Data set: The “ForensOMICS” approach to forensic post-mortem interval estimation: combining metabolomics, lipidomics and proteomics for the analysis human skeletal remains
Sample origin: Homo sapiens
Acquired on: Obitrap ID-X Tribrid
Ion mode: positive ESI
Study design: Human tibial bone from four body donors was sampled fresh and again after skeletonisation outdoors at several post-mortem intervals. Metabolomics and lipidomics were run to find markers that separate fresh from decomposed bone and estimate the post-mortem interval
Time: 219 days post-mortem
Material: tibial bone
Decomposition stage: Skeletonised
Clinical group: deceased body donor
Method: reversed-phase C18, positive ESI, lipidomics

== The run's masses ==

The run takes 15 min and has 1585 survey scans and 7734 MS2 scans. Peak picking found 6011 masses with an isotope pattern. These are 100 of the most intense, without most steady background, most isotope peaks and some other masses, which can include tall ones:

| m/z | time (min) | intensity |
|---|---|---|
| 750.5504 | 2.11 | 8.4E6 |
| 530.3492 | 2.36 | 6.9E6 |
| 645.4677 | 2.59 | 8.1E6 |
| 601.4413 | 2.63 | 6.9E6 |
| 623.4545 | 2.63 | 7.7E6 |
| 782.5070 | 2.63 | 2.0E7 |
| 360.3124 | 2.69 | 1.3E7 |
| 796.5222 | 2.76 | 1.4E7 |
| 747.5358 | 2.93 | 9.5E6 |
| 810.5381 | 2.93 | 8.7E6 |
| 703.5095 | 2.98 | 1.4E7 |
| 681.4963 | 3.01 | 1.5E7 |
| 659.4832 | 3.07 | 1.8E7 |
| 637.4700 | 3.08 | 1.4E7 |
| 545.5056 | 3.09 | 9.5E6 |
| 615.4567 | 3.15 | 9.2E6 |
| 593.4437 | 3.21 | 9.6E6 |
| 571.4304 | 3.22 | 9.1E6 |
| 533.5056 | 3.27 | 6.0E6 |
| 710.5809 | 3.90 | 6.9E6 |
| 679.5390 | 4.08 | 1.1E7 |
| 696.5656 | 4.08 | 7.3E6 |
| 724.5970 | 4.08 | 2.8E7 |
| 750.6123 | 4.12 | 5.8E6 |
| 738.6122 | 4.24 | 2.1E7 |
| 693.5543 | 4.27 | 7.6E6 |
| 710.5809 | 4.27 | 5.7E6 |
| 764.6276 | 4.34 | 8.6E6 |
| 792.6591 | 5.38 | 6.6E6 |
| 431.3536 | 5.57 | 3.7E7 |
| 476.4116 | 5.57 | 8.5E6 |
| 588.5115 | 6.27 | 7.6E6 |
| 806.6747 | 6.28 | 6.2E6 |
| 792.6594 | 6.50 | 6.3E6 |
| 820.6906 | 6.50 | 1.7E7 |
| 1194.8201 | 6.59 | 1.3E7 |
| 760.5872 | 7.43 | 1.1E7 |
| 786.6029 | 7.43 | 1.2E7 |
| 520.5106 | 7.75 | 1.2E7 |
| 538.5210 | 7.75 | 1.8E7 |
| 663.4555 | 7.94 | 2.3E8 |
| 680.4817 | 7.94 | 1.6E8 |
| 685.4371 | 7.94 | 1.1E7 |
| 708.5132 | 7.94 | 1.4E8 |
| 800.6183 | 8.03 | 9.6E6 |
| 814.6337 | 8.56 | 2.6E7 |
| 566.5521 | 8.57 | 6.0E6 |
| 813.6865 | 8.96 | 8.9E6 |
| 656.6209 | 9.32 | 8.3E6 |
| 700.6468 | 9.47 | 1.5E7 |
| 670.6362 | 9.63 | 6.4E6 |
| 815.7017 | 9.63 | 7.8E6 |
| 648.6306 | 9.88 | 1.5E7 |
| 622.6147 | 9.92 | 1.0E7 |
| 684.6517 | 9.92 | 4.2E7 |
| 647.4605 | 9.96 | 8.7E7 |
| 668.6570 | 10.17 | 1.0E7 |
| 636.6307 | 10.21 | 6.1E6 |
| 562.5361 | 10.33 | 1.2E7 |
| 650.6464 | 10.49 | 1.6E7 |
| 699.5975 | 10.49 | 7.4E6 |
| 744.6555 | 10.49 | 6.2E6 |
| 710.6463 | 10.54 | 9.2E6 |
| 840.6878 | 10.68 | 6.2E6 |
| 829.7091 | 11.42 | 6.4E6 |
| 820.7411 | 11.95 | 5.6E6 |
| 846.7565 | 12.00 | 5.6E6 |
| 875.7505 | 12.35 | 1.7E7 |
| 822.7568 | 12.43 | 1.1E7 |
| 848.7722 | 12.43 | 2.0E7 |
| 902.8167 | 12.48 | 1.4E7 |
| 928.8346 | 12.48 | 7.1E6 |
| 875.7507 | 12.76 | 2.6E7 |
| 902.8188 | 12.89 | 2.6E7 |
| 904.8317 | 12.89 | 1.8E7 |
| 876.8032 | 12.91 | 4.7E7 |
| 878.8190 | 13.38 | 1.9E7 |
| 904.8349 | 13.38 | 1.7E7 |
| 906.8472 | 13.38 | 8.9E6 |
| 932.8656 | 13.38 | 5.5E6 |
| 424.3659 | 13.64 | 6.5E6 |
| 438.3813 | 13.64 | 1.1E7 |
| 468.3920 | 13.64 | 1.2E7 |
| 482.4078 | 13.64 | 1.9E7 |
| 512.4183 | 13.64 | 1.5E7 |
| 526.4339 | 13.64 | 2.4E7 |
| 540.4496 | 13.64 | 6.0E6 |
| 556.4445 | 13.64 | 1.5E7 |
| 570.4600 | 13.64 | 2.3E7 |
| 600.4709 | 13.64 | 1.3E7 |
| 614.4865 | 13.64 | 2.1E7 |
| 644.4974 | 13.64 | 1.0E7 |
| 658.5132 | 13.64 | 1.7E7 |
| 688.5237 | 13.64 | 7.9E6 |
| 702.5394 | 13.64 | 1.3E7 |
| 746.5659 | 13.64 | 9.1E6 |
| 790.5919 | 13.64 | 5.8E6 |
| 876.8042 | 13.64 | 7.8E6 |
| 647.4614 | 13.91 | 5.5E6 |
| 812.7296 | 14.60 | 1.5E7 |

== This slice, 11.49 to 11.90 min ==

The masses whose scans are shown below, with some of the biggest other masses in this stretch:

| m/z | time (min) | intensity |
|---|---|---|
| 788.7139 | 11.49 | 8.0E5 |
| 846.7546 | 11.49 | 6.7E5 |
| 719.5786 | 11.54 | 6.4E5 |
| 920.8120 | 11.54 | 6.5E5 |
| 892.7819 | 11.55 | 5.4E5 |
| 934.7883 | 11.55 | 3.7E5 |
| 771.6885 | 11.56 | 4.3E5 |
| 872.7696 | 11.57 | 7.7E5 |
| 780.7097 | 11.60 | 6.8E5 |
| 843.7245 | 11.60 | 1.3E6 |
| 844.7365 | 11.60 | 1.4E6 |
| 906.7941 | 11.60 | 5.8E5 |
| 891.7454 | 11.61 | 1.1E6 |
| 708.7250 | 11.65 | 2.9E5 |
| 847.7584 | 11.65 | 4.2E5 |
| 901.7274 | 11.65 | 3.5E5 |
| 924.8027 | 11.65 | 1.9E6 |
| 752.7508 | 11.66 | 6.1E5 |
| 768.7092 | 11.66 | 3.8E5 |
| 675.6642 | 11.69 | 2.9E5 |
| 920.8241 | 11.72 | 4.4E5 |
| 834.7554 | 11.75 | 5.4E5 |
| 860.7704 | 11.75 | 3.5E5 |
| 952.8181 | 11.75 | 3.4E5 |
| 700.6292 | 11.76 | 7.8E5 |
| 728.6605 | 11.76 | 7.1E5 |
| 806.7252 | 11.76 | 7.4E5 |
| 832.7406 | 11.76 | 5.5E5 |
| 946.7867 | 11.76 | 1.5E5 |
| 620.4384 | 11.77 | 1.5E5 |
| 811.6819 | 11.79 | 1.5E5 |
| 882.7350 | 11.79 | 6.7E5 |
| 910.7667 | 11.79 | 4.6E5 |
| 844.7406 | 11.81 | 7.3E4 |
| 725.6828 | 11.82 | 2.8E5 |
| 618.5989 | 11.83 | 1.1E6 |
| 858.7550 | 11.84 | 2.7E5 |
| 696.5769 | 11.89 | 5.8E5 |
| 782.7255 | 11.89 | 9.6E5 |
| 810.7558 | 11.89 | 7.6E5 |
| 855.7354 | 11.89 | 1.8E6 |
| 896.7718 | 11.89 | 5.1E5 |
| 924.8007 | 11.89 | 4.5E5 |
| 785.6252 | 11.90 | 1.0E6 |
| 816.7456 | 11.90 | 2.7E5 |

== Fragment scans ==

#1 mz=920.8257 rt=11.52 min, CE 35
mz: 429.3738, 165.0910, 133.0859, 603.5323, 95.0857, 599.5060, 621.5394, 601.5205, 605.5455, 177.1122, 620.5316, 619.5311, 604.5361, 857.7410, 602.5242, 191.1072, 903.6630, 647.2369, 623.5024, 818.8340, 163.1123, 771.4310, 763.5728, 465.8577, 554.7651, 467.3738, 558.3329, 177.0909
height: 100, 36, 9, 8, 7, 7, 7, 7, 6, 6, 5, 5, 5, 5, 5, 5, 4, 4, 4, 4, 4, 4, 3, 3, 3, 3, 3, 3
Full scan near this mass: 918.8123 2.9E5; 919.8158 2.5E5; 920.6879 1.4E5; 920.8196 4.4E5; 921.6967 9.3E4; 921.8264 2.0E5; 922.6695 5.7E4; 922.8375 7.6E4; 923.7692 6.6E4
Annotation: Ion C57H110NO7+, likely [M+NH4]+ of C57H106O7; structure open. Likely class: Glycerolipids. A better scan would help confirm this.
Fragment ions:
- 619.5311: C39H71O5+
- 429.3738: C29H49O2+
- 191.1072: C12H15O2+
- 165.0910: C10H13O2+
- 95.0857: C7H11+

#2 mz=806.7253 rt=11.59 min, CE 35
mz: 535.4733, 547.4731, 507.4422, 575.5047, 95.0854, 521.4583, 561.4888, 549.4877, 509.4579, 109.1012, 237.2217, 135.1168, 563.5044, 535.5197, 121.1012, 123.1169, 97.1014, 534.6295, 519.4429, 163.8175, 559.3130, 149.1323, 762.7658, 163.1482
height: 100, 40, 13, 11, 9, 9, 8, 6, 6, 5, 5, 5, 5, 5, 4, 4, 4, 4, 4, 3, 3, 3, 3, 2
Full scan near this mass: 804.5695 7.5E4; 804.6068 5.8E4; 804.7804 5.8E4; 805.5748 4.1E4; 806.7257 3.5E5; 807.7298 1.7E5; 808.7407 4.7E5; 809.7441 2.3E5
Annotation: Level 3: TG 47:2 | C50H92O6 | [M+NH4]+.
Fragment ions:
- 575.5047: C37H67O4+
- 563.5044: C36H67O4+
- 561.4888: C36H65O4+
- 549.4877: C35H65O4+
- 547.4731: C35H63O4+
- 535.4733: C34H63O4+
- 521.4583: C33H61O4+
- 509.4579: C32H61O4+
- 507.4422: C32H59O4+
- 237.2217: C16H29O+
- 135.1168: C10H15+
- 109.1012: C8H13+
- 95.0854: C7H11+

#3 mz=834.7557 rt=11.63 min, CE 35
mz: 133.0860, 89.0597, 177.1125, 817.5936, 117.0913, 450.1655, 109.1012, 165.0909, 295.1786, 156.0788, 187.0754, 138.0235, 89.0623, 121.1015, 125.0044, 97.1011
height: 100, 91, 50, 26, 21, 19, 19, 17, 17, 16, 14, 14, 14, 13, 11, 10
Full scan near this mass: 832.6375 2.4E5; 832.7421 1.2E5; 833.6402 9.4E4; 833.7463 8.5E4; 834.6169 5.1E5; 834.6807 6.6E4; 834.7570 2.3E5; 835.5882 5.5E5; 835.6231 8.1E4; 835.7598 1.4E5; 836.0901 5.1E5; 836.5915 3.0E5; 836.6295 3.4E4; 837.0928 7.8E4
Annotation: Ion formula probably C52H100NO6+. The spectrum may be mixed.
Fragment ions:
- 295.1786: C16H25NO4+•
- 187.0754: C12H11O2+
- 165.0909: C10H13O2+
- 121.1015: C9H13+
- 117.0913: C6H13O2+
- 109.1012: C8H13+
- 97.1011: C7H13+

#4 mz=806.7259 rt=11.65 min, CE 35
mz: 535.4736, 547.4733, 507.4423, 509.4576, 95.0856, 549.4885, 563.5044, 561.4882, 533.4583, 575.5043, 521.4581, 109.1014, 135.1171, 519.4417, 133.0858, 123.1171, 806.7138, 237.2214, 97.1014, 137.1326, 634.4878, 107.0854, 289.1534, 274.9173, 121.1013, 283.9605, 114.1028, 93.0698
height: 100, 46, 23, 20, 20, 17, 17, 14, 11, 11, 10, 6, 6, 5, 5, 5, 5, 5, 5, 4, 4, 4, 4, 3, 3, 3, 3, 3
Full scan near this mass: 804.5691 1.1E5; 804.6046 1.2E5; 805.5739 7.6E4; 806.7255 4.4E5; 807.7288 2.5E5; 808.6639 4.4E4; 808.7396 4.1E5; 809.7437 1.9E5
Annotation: triacylglycerol; TG 47:2; C50H92O6; [M+NH4]+.
Fragment ions:
- 575.5043: C37H67O4+
- 563.5044: C36H67O4+
- 561.4882: C36H65O4+
- 549.4885: C35H65O4+
- 547.4733: C35H63O4+
- 535.4736: C34H63O4+
- 533.4583: C34H61O4+
- 521.4581: C33H61O4+
- 519.4417: C33H59O4+
- 509.4576: C32H61O4+
- 507.4423: C32H59O4+
- 237.2214: C16H29O+
- 137.1326: C10H17+
- 135.1171: C10H15+
- 123.1171: C9H15+
- 109.1014: C8H13+
- 97.1014: C7H13+
- 95.0856: C7H11+

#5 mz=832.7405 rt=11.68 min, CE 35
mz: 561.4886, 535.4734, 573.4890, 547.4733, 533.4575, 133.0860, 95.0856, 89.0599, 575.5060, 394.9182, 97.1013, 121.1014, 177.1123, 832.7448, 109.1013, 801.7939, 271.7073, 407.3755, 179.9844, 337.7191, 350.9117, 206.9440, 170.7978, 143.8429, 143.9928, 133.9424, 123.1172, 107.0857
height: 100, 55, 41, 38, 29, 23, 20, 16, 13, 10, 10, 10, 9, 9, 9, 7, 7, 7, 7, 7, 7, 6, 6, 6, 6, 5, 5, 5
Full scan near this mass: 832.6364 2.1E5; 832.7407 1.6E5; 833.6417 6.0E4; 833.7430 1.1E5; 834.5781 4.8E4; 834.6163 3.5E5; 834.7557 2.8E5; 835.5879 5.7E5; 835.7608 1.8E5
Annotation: Ion formula probably C52H98NO6+.
Fragment ions:
- 832.7448: precursor
- 575.5060: C37H67O4+
- 573.4890: C37H65O4+
- 561.4886: C36H65O4+
- 547.4733: C35H63O4+
- 535.4734: C34H63O4+
- 533.4575: C34H61O4+
- 123.1172: C9H15+
- 121.1014: C9H13+
- 109.1013: C8H13+
- 107.0857: C8H11+
- 97.1013: C7H13+
- 95.0856: C7H11+

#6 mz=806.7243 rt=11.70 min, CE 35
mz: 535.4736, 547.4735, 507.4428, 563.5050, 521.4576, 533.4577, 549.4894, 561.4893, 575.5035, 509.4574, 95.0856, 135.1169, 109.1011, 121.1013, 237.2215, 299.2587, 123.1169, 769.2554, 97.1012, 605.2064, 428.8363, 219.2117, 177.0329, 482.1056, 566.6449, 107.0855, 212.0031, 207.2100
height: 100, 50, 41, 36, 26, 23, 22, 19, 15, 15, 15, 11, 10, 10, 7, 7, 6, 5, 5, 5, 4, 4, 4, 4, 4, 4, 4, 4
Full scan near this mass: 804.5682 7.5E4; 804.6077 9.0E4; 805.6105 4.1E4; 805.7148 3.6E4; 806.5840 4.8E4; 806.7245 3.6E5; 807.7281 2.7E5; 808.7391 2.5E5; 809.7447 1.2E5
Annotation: [M+NH4]+ of TG 47:2, C50H92O6 (rule-based lipid annotation).
Fragment ions:
- 575.5035: C37H67O4+
- 563.5050: C36H67O4+
- 561.4893: C36H65O4+
- 549.4894: C35H65O4+
- 547.4735: C35H63O4+
- 535.4736: C34H63O4+
- 533.4577: C34H61O4+
- 521.4576: C33H61O4+
- 509.4574: C32H61O4+
- 507.4428: C32H59O4+
- 299.2587: C18H35O3+
- 237.2215: C16H29O+
- 219.2117: C16H27+
- 135.1169: C10H15+
- 123.1169: C9H15+
- 121.1013: C9H13+
- 109.1011: C8H13+
- 97.1012: C7H13+
- 95.0856: C7H11+

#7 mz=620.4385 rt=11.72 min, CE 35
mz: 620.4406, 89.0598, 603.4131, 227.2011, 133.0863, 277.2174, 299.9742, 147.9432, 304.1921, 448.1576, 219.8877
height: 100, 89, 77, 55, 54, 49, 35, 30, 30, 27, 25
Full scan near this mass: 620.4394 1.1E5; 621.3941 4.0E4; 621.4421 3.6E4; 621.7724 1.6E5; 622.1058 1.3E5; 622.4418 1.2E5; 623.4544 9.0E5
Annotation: Composition C32H62NO10+; not identified further.
Fragment ions:
- 620.4406: precursor
- 603.4131: C32H59O10+
- 304.1921: C18H26NO3+
- 277.2174: C18H29O2+
- 227.2011: C14H27O2+
- 89.0598: C4H9O2+

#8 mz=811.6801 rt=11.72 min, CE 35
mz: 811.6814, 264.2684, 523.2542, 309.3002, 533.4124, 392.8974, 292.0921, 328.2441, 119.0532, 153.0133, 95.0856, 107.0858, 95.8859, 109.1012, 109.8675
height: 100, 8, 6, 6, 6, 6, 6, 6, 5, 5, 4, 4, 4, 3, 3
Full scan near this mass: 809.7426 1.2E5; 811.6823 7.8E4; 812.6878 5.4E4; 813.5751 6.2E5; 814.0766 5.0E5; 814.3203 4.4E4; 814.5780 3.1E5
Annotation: Appears at about the same time as scan 2, and the two masses fit one molecule, C50H92O6, as [M+NH4]+ there and [M+Na]+ here. So this ion is probably C50H92NaO6+.

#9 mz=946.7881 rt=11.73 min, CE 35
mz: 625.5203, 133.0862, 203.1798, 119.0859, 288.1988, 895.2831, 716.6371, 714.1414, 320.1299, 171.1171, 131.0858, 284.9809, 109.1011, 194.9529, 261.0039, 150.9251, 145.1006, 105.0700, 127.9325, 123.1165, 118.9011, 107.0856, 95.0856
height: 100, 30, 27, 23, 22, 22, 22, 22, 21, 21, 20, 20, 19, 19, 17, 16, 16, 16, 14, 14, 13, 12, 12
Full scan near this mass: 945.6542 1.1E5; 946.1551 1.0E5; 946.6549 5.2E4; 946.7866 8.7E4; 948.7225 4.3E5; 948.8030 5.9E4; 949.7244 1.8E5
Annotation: Composition C61H104NO6+; not identified further. Likely class: Glycerolipids.
Fragment ions:
- 716.6371: C49H82NO2+
- 625.5203: C41H69O4+
- 203.1798: C15H23+
- 171.1171: C13H15+
- 145.1006: C11H13+
- 131.0858: C10H11+
- 123.1165: C9H15+
- 119.0859: C9H11+
- 109.1011: C8H13+
- 107.0856: C8H11+
- 105.0700: C8H9+
- 95.0856: C7H11+

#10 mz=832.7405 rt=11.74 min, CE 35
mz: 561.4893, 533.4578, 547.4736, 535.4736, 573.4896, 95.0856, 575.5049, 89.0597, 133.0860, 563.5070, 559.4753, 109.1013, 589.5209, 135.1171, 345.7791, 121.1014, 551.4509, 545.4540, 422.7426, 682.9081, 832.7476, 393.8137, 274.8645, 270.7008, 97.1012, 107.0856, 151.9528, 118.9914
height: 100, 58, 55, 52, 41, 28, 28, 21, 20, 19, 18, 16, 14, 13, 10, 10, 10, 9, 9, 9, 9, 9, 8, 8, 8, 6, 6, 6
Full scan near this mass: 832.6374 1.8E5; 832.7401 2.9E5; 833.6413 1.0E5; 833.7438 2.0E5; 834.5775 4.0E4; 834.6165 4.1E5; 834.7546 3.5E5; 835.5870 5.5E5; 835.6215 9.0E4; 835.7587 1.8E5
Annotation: triacylglycerol; TG 49:3; C52H94O6; [M+NH4]+.
Fragment ions:
- 832.7476: precursor
- 589.5209: C38H69O4+
- 575.5049: C37H67O4+
- 573.4896: C37H65O4+
- 561.4893: C36H65O4+
- 547.4736: C35H63O4+
- 535.4736: C34H63O4+
- 533.4578: C34H61O4+
- 135.1171: C10H15+
- 121.1014: C9H13+
- 109.1013: C8H13+
- 107.0856: C8H11+
- 97.1012: C7H13+
- 95.0856: C7H11+

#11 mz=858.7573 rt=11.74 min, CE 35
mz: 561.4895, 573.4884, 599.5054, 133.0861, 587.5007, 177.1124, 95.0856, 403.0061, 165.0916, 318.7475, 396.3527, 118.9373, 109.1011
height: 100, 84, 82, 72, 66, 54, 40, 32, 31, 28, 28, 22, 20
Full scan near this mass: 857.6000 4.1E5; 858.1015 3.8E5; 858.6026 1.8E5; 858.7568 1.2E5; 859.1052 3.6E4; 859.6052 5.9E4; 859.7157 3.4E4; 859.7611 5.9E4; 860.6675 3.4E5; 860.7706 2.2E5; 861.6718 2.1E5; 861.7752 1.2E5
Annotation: Ion C54H100NO6+, likely [M+NH4]+ of C54H96O6; structure open. Likely class: Glycerolipids.
Fragment ions:
- 599.5054: C39H67O4+
- 573.4884: C37H65O4+
- 561.4895: C36H65O4+
- 165.0916: C10H13O2+
- 109.1011: C8H13+
- 95.0856: C7H11+

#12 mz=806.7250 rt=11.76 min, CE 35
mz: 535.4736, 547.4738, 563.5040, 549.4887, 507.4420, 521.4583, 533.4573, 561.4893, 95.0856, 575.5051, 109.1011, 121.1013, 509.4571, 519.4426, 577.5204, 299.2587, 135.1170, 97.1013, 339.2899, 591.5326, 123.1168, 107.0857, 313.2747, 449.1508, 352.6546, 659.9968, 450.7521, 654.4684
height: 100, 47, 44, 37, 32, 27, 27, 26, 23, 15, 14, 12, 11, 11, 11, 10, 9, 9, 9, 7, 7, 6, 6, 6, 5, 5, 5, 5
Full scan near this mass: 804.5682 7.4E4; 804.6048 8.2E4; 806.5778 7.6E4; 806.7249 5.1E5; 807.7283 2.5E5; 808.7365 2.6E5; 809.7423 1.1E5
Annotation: Lipid: TG 47:2 (C50H92O6, [M+NH4]+).
Fragment ions:
- 577.5204: C37H69O4+
- 575.5051: C37H67O4+
- 563.5040: C36H67O4+
- 561.4893: C36H65O4+
- 549.4887: C35H65O4+
- 547.4738: C35H63O4+
- 535.4736: C34H63O4+
- 533.4573: C34H61O4+
- 521.4583: C33H61O4+
- 519.4426: C33H59O4+
- 509.4571: C32H61O4+
- 507.4420: C32H59O4+
- 339.2899: C21H39O3+
- 313.2747: C19H37O3+
- 299.2587: C18H35O3+
- 135.1170: C10H15+
- 123.1168: C9H15+
- 121.1013: C9H13+
- 109.1011: C8H13+
- 107.0857: C8H11+
- 97.1013: C7H13+
- 95.0856: C7H11+

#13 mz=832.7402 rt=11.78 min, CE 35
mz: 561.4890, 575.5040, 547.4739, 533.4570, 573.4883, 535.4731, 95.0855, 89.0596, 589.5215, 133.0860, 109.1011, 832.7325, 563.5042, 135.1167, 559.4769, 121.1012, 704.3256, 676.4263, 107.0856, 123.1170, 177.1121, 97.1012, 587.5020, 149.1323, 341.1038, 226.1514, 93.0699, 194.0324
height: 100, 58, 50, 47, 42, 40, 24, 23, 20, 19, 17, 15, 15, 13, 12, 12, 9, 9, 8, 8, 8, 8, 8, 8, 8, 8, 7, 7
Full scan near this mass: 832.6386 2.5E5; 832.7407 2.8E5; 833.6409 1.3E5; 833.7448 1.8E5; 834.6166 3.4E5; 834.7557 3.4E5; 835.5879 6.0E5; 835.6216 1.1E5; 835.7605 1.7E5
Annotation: Level 3: TG 49:3 | C52H94O6 | [M+NH4]+.
Fragment ions:
- 832.7325: precursor
- 589.5215: C38H69O4+
- 587.5020: C38H67O4+
- 575.5040: C37H67O4+
- 573.4883: C37H65O4+
- 563.5042: C36H67O4+
- 561.4890: C36H65O4+
- 547.4739: C35H63O4+
- 535.4731: C34H63O4+
- 533.4570: C34H61O4+
- 149.1323: C11H17+
- 135.1167: C10H15+
- 123.1170: C9H15+
- 121.1012: C9H13+
- 109.1011: C8H13+
- 107.0856: C8H11+
- 97.1012: C7H13+
- 95.0855: C7H11+
- 93.0699: C7H9+

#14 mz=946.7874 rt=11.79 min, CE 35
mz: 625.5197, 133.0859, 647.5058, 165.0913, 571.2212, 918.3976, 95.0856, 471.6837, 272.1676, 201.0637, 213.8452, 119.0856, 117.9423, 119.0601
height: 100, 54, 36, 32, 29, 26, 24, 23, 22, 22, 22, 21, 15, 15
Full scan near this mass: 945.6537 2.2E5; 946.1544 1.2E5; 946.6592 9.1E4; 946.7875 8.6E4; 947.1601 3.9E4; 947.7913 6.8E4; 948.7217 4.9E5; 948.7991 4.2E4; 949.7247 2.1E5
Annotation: Composition C61H104NO6+; not identified further. Likely class: Glycerolipids.
Fragment ions:
- 647.5058: C43H67O4+
- 625.5197: C41H69O4+
- 201.0637: C8H11NO5+•
- 165.0913: C10H13O2+
- 119.0856: C9H11+
- 95.0856: C7H11+

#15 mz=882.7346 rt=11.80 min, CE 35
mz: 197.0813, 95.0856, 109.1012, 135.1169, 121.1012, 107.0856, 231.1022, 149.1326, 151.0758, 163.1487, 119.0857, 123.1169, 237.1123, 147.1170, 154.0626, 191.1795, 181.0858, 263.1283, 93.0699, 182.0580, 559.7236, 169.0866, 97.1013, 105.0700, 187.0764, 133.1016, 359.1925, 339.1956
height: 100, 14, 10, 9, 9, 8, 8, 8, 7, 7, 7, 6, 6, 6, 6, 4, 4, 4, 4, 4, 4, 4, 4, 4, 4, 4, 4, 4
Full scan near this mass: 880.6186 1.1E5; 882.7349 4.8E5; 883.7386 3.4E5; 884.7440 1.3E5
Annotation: Ion C59H96NO4+, likely [M+NH4]+ of C59H92O4; structure open. Likely class: Prenol lipids.
Fragment ions:
- 263.1283: C15H19O4+
- 237.1123: C13H17O4+
- 231.1022: C14H15O3+
- 197.0813: C10H13O4+
- 191.1795: C14H23+
- 181.0858: C10H13O3+
- 169.0866: C9H13O3+
- 163.1487: C12H19+
- 151.0758: C9H11O2+
- 149.1326: C11H17+
- 147.1170: C11H15+
- 135.1169: C10H15+
- 123.1169: C9H15+
- 121.1012: C9H13+
- 119.0857: C9H11+
- 109.1012: C8H13+
- 107.0856: C8H11+
- 95.0856: C7H11+
- 93.0699: C7H9+
Possible structures for C59H92O4 [M+NH4]+ (probability):
- Ubiquinol, COc1c(O)c(C)c(CC=C(C)CCC=C(C)CCC=C(C)CCC=C(C)CCC=C(C)CCC=C(C)CCC=C(C)CCC=C(C)CCC=C(C)CCC=C(C)C)c(O)c1OC 0.46
- other 0.54

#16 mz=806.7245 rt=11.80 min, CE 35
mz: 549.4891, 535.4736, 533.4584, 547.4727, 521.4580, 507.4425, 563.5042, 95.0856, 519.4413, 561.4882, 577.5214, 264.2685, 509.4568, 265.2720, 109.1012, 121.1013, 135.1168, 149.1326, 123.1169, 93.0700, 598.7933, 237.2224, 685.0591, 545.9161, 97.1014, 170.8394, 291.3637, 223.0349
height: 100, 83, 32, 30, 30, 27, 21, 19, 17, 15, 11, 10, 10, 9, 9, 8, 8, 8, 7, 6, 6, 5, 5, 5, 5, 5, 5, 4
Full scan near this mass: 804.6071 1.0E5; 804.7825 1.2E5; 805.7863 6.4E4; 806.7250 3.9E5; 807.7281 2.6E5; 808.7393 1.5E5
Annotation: triacylglycerol; TG 47:2; C50H92O6; [M+NH4]+.
Fragment ions:
- 577.5214: C37H69O4+
- 563.5042: C36H67O4+
- 561.4882: C36H65O4+
- 549.4891: C35H65O4+
- 547.4727: C35H63O4+
- 535.4736: C34H63O4+
- 533.4584: C34H61O4+
- 521.4580: C33H61O4+
- 519.4413: C33H59O4+
- 509.4568: C32H61O4+
- 507.4425: C32H59O4+
- 264.2685: C18H34N+
- 237.2224: C16H29O+
- 149.1326: C11H17+
- 135.1168: C10H15+
- 123.1169: C9H15+
- 121.1013: C9H13+
- 109.1012: C8H13+
- 97.1014: C7H13+
- 95.0856: C7H11+
- 93.0700: C7H9+

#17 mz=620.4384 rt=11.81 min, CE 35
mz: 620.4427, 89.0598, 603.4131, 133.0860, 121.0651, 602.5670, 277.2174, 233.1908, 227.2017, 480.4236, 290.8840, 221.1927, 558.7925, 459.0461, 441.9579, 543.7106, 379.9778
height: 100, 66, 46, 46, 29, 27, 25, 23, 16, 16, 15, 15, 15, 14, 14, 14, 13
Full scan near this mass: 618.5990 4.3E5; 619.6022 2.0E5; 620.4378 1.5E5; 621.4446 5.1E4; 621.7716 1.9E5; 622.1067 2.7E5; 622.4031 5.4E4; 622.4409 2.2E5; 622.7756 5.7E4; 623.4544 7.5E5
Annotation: Ion C32H62NO10+, likely [M+NH4]+ of C32H58O10; structure open.
Fragment ions:
- 620.4427: precursor
- 277.2174: C18H29O2+
- 233.1908: C16H25O+
- 227.2017: C14H27O2+
- 121.0651: C8H9O+
- 89.0598: C4H9O2+
Possible structures for C32H58O10 [M+NH4]+ (probability):
- Igepal CA, CC(C)(C)CC(C)(C)c1ccc(OCCOCCOCCOCCOCCOCCOCCOCCOCCO)cc1 0.28
- CCCCCCCCc1ccc(OCCOCCOCCOCCOCCOCCOCCOCCOCCO)cc1 0.17
- CCCCCCCCc1ccccc1OCCOCCOCCOCCOCCOCCOCCOCCOCCO 0.03
- other 0.52

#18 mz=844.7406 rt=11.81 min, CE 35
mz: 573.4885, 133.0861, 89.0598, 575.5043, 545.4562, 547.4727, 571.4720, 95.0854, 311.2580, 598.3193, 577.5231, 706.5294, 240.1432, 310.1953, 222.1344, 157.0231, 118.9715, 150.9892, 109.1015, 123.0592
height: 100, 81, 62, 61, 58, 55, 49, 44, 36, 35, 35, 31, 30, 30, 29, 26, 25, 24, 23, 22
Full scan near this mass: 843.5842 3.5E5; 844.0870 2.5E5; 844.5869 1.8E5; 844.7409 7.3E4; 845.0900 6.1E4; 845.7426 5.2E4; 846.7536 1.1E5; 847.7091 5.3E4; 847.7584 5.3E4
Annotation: Composition C53H98NO6+; not identified further. Likely class: Glycerolipids.
Fragment ions:
- 575.5043: C37H67O4+
- 573.4885: C37H65O4+
- 571.4720: C37H63O4+
- 547.4727: C35H63O4+
- 545.4562: C35H61O4+
- 311.2580: C19H35O3+
- 222.1344: C9H20NO5+
- 109.1015: C8H13+
- 95.0854: C7H11+

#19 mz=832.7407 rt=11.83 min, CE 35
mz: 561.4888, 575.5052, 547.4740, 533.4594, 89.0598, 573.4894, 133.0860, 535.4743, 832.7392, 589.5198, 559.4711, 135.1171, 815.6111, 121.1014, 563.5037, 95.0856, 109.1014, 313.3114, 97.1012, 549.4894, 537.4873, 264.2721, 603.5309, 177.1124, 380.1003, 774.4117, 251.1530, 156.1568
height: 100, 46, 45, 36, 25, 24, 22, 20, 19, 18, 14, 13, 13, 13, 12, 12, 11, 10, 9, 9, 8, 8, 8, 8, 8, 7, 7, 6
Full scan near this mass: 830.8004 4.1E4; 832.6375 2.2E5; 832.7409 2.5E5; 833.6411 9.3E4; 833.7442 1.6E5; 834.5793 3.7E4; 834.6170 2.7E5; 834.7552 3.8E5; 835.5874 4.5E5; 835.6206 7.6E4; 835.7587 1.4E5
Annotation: triacylglycerol; TG 49:3; C52H94O6; [M+NH4]+.
Fragment ions:
- 832.7392: precursor
- 589.5198: C38H69O4+
- 575.5052: C37H67O4+
- 573.4894: C37H65O4+
- 563.5037: C36H67O4+
- 561.4888: C36H65O4+
- 559.4711: C36H63O4+
- 549.4894: C35H65O4+
- 547.4740: C35H63O4+
- 537.4873: C34H65O4+
- 535.4743: C34H63O4+
- 313.3114: C20H41O2+
- 135.1171: C10H15+
- 121.1014: C9H13+
- 109.1014: C8H13+
- 97.1012: C7H13+
- 95.0856: C7H11+

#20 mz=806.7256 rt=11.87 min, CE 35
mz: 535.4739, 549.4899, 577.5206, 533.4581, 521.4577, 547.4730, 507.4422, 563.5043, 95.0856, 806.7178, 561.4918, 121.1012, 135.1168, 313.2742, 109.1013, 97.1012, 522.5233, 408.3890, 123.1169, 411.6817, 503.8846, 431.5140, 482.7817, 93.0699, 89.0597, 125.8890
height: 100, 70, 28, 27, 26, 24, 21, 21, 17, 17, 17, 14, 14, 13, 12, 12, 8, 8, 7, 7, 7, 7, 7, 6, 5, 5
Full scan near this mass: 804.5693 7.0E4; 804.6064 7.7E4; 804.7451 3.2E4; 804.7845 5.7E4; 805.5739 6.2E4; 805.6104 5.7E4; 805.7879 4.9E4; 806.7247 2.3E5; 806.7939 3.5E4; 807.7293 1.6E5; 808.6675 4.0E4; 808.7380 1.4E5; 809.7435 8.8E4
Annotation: triacylglycerol; TG 47:2; C50H92O6; [M+NH4]+.
Fragment ions:
- 806.7178: precursor
- 577.5206: C37H69O4+
- 563.5043: C36H67O4+
- 549.4899: C35H65O4+
- 547.4730: C35H63O4+
- 535.4739: C34H63O4+
- 533.4581: C34H61O4+
- 522.5233: C34H68NO2+
- 521.4577: C33H61O4+
- 507.4422: C32H59O4+
- 313.2742: C19H37O3+
- 135.1168: C10H15+
- 123.1169: C9H15+
- 121.1012: C9H13+
- 109.1013: C8H13+
- 97.1012: C7H13+
- 95.0856: C7H11+
- 93.0699: C7H9+

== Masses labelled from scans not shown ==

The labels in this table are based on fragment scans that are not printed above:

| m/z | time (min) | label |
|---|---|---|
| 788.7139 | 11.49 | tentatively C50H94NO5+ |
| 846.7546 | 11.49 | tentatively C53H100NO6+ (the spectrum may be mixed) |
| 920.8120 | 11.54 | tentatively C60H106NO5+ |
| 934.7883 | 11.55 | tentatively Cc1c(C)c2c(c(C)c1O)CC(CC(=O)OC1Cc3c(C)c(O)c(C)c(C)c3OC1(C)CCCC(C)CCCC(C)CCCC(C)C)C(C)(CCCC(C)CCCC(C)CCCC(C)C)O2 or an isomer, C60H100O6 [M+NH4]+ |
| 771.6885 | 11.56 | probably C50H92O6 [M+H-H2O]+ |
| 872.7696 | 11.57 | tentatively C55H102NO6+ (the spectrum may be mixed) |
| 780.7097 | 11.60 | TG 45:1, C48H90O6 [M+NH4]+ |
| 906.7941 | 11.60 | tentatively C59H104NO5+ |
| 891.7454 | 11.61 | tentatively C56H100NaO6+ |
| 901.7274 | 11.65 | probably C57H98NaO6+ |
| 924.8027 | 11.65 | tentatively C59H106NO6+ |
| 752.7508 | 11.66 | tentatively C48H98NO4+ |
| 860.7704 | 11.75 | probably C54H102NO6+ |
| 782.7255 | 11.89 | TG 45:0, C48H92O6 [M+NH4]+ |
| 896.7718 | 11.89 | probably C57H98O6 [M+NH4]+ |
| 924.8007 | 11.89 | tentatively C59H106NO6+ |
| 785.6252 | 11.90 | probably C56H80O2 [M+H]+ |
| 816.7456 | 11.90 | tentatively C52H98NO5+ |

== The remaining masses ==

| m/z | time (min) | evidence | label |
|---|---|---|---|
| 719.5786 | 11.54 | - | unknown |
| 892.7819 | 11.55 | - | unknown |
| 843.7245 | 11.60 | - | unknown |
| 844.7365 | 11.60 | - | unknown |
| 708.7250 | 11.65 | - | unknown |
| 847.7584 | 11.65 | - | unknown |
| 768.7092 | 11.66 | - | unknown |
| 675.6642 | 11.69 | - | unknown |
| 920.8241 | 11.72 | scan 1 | probably C57H106O7 [M+NH4]+ |
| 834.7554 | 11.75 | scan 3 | tentatively C52H100NO6+ (the spectrum may be mixed) |
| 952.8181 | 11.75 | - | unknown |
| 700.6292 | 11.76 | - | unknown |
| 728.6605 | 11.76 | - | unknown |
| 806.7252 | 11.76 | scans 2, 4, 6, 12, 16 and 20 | TG 47:2, C50H92O6 [M+NH4]+ |
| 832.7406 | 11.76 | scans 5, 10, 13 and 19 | TG 49:3, C52H94O6 [M+NH4]+ |
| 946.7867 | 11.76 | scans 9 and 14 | C61H104NO6+ |
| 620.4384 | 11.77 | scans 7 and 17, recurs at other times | probably C32H58O10 [M+NH4]+ (perhaps background, or a peak's tail) |
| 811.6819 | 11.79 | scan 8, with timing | probably [M+Na]+ of the molecule that gives 806.7252 (TG 47:2) |
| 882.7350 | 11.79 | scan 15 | probably C59H92O4 [M+NH4]+ |
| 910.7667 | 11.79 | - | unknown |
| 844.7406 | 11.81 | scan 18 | C53H98NO6+ |
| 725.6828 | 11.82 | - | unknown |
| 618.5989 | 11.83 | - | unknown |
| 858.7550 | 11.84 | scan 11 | probably C54H96O6 [M+NH4]+ |
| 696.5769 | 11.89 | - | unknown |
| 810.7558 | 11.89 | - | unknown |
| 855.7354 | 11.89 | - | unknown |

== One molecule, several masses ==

- At 11.76 min, 2 masses probably come from one molecule, TG 47:2 (C50H92O6): 806.7252 [M+NH4]+ and 811.6819 [M+Na]+.